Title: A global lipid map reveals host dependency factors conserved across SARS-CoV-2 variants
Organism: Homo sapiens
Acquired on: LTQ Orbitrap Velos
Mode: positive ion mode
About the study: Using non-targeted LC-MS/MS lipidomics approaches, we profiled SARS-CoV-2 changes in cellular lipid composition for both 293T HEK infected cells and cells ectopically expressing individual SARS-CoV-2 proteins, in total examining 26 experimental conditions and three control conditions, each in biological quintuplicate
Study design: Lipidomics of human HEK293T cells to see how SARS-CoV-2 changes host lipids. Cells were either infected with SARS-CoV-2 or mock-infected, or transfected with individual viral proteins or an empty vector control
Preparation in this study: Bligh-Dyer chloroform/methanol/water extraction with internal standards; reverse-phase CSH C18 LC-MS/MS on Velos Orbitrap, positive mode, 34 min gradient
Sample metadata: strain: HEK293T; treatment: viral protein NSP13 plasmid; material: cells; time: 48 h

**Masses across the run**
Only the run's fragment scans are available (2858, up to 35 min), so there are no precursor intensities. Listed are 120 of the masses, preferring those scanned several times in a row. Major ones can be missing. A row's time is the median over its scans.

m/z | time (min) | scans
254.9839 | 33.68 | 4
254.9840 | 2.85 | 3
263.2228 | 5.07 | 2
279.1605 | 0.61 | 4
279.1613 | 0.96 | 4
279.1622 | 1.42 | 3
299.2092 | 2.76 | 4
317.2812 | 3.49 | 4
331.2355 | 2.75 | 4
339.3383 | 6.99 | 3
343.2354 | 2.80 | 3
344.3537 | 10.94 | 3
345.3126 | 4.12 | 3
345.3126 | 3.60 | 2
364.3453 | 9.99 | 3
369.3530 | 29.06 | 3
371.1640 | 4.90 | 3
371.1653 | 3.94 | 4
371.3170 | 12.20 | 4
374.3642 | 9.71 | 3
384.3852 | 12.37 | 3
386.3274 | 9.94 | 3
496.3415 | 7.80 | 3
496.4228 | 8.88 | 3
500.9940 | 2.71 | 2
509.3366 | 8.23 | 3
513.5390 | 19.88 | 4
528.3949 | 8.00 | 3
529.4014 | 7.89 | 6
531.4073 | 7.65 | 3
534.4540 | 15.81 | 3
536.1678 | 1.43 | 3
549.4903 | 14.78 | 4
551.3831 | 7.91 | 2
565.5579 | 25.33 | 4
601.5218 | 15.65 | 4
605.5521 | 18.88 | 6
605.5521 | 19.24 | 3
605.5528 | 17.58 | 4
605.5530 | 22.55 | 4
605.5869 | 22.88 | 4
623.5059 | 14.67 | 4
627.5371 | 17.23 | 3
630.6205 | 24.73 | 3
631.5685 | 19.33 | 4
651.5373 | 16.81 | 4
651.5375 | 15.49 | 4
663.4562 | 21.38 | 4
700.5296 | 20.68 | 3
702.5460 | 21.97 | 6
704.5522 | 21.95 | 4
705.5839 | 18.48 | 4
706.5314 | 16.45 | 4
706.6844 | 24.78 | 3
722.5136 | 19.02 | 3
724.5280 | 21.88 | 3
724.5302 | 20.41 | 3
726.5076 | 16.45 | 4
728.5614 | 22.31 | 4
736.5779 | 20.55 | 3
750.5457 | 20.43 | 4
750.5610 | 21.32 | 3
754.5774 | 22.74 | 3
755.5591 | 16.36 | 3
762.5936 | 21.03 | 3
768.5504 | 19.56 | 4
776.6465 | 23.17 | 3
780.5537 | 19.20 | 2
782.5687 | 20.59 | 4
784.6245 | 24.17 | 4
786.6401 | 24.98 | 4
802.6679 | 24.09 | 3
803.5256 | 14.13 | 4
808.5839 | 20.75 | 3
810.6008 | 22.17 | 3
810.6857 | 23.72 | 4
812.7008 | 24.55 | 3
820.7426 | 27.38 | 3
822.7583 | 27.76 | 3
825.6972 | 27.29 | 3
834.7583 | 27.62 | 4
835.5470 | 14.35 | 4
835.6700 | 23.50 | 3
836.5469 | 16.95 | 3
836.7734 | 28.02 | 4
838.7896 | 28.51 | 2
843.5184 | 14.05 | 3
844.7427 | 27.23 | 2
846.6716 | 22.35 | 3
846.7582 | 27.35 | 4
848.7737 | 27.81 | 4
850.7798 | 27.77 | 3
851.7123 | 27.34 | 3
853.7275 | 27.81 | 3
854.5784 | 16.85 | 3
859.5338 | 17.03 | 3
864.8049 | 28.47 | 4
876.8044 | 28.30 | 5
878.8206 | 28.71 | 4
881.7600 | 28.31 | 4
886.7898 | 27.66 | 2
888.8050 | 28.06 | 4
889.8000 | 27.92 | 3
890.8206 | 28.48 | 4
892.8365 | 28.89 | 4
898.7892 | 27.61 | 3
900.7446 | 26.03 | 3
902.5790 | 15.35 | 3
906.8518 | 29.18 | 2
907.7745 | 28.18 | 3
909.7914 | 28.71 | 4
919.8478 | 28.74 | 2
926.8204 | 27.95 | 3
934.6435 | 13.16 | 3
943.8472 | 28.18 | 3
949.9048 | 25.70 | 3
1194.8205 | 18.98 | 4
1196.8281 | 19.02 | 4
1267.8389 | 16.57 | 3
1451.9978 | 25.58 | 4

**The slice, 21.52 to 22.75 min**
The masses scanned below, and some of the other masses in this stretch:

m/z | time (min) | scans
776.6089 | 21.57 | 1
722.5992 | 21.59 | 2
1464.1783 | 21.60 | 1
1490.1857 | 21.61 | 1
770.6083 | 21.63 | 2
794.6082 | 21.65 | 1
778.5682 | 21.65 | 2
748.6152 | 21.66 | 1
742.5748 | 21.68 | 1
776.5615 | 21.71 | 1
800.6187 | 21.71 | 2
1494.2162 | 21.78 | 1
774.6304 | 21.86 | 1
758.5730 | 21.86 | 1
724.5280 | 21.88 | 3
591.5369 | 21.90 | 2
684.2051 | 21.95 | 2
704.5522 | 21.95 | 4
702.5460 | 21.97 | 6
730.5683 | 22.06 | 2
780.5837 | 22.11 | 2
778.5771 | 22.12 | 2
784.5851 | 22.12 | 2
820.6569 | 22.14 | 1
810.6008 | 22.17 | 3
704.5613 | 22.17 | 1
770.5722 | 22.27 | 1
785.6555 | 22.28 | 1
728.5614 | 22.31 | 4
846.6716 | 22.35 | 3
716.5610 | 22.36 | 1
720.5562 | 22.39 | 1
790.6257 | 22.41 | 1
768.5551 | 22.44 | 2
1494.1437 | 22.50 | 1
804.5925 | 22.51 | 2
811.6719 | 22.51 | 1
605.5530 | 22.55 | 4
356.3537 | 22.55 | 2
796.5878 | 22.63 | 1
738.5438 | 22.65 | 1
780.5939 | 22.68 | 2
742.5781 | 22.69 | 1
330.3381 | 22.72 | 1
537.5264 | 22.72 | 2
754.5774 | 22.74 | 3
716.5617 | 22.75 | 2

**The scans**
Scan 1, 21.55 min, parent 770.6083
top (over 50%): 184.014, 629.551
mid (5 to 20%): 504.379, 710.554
Tentatively the lipid PC O-36:3 (C44H85NO7P, [M]+). Confidence 0.69.
Peak assignments: 710.554: C41H77NO6P+ (loss of C3H8O)

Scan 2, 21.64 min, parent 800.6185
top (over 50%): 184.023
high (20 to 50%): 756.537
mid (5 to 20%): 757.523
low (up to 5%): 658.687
Tentative composition C45H87NO8P+. This scan alone may not settle the call.

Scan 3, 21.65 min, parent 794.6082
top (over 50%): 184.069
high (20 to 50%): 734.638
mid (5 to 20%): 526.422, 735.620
Tentative composition C46H85NO7P+.

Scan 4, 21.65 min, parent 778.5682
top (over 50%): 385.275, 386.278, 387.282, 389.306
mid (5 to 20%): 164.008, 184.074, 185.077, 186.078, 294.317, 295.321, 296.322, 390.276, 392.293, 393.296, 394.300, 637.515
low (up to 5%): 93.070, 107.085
Tentative composition C45H79NO7P+. The selected precursor is its M+2 isotope peak. Confidence 0.58.

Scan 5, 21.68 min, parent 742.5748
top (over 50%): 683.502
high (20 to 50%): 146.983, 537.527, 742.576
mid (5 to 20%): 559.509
C40H82NNaO7P+; most likely C40H82NO7P as [M+Na]+. No structure assigned. Confidence 0.95. Likely class: Glycerophospholipids.
Peak assignments: 742.576: C40H82NNaO7P+ precursor; 683.502: C37H73NaO7P+ (loss of C3H9N); 559.509: C35H68NaO3+; 537.527: C35H69O3+; 146.983: C2H5NaO4P+

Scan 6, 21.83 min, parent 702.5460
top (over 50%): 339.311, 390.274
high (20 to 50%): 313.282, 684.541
Tentative composition C39H77NO7P+. This scan alone may not settle the call.

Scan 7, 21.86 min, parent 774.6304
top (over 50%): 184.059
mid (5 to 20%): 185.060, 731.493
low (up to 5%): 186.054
Tentative composition C44H87NO7P+. The selected precursor is its M+2 isotope peak.

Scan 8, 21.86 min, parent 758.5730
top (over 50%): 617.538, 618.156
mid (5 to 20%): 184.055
Tentative composition C42H81NO8P+. This scan alone may not settle the call. Much of the strong signal is not assigned to this ion.

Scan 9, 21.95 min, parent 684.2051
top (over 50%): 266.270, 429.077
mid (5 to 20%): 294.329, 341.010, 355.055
Reads as siloxane background ion. This scan alone may not settle the call. Confidence 0.93.

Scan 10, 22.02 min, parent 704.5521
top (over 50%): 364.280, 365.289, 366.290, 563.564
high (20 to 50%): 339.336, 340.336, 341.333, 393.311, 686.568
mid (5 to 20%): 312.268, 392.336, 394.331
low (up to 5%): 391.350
Tentative composition C39H77NO7P+. The selected precursor is its M+2 isotope peak.

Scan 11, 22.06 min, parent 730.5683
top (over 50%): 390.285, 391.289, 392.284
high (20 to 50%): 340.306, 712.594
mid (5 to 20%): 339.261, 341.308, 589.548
Tentative composition C41H79NO7P+. The selected precursor is its M+2 isotope peak.

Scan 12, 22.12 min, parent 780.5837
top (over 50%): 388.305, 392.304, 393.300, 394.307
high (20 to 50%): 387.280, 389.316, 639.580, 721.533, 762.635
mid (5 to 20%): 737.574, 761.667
Ion formula C45H81NO7P+; adduct and structure open. The selected precursor is its M+2 isotope peak.

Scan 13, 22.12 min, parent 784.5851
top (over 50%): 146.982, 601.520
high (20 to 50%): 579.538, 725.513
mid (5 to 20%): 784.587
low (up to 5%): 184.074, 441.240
Tentative composition C42H84NNaO8P+. Confidence 0.63. Likely class: Glycerophospholipids.
Peak assignments: 784.587: C42H84NNaO8P+ precursor; 725.513: C39H75NaO8P+ (loss of C3H9N); 601.520: C37H70NaO4+; 579.538: C37H71O4+; 441.240: C21H39NaO6P+; 146.982: C2H5NaO4P+

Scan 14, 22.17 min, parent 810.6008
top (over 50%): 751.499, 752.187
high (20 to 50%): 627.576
Ion formula C44H86NNaO8P+; adduct and structure open. This scan alone may not settle the call. Much of the strong signal is not assigned to this ion.

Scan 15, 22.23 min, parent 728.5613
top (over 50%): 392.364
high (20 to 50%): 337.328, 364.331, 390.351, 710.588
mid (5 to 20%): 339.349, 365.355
Tentative composition C41H79NO7P+. This scan alone may not settle the call.

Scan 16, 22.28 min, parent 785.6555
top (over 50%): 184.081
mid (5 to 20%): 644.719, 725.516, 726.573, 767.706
Tentative composition C45H90N2O6P+. This scan alone may not settle the call.

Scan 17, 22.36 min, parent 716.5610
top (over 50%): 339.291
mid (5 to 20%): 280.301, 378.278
Ion formula C40H79NO7P+; adduct and structure open. Confidence 1.00. Likely class: Glycerophospholipids.
Peak assignments: 378.278: C19H41NO4P+; 339.291: C21H39O3+; 280.301: C19H38N+

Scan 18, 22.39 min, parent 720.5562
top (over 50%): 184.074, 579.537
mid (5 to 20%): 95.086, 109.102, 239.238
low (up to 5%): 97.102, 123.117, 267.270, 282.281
Ion formula C39H79NO8P+; adduct and structure open. Confidence 1.00. Likely class: Glycerophospholipids.
Peak assignments: 579.537: C37H71O4+; 282.281: C18H36NO+; 267.270: C18H35O+; 239.238: C16H31O+; 184.074: C5H15NO4P+; 123.117: C9H15+; 109.102: C8H13+; 97.102: C7H13+; 95.086: C7H11+

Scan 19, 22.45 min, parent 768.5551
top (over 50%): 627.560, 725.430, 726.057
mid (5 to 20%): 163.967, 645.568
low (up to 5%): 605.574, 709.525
Ion formula C41H80NNaO8P+; adduct and structure open. This scan alone may not settle the call. Much of the strong signal is not assigned to this ion.

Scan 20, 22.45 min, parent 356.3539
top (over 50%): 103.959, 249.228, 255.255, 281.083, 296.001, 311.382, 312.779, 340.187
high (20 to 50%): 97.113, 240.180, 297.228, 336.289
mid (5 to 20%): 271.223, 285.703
Tentative composition C22H46NO2+. Much of the strong signal is not assigned to this ion.

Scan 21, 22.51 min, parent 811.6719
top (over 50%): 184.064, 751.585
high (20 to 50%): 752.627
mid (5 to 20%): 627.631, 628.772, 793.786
Probably SM 42:3;O2, C47H91N2O6P, as [M+H]+. This scan alone may not settle the call. Confidence 0.76.
Peak assignments: 184.064: C11H8N2O+•

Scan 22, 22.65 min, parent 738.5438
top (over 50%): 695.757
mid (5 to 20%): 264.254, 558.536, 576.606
Ion formula C40H78NNaO7P+; adduct and structure open. This scan alone may not settle the call. Much of the strong signal is not assigned to this ion.

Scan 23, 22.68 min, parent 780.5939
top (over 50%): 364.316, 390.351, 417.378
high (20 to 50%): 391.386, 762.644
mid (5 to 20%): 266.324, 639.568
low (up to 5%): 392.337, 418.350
Tentative composition C45H83NO7P+. This scan alone may not settle the call.

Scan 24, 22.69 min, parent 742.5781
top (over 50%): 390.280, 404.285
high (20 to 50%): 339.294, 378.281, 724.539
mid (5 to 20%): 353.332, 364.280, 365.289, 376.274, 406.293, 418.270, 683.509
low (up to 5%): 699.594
Tentative composition C42H81NO7P+. Confidence 0.90. Likely class: Glycerophospholipids. This scan alone may not settle the call.
Peak assignments: 390.280: C27H36NO+; 378.281: C26H36NO+; 339.294: C24H37N+•

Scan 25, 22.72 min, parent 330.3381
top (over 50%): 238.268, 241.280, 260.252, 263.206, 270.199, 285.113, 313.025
Tentative composition C20H44NO2+. Much of the strong signal is not assigned to this ion.

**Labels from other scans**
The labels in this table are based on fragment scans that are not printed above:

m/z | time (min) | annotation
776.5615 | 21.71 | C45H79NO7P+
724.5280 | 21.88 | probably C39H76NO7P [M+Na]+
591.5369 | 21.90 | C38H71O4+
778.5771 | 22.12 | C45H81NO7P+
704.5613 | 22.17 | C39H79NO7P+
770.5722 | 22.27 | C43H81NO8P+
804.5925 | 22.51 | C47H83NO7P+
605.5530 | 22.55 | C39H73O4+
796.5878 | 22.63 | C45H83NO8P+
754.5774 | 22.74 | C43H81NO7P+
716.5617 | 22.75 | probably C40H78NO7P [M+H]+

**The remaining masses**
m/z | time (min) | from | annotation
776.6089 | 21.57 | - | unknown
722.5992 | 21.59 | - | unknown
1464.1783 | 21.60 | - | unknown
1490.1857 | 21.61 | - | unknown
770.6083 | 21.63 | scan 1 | tentatively PC O-36:3, C44H85NO7P [M]+
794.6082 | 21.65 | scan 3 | tentatively C46H85NO7P+
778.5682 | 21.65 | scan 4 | perhaps an isotope peak of C45H79NO7P+
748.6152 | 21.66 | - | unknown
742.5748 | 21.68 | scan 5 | probably C40H82NO7P [M+Na]+
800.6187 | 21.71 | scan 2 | tentatively C45H87NO8P+
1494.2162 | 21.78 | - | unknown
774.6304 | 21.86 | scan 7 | perhaps an isotope peak of C44H87NO7P+
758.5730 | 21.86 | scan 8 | tentatively C42H81NO8P+ (the spectrum may be mixed)
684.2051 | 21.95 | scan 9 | probably a siloxane background ion
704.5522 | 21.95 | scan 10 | perhaps an isotope peak of C39H77NO7P+
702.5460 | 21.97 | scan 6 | tentatively C39H77NO7P+
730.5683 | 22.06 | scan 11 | perhaps an isotope peak of C41H79NO7P+
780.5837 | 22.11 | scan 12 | perhaps an isotope peak of C45H81NO7P+
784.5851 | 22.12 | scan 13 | tentatively C42H84NNaO8P+
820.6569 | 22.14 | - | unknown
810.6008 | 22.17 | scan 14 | probably C44H86NNaO8P+ (the spectrum may be mixed)
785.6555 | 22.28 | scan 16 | tentatively C45H90N2O6P+
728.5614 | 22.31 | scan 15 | tentatively C41H79NO7P+
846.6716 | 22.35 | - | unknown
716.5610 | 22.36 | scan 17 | C40H79NO7P+
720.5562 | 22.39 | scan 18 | C39H79NO8P+
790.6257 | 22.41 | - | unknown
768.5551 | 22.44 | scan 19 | probably C41H80NNaO8P+ (the spectrum may be mixed)
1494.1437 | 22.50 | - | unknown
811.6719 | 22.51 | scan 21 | likely SM 42:3;O2, C47H91N2O6P [M+H]+
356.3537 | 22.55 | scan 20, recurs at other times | tentatively C22H46NO2+ (the spectrum may be mixed) (perhaps background, or a peak's tail)
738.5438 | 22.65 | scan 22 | probably C40H78NNaO7P+ (the spectrum may be mixed)
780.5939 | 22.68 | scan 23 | tentatively C45H83NO7P+
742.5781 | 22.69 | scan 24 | tentatively C42H81NO7P+
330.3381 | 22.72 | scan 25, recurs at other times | tentatively C20H44NO2+ (the spectrum may be mixed) (perhaps background, or a peak's tail)
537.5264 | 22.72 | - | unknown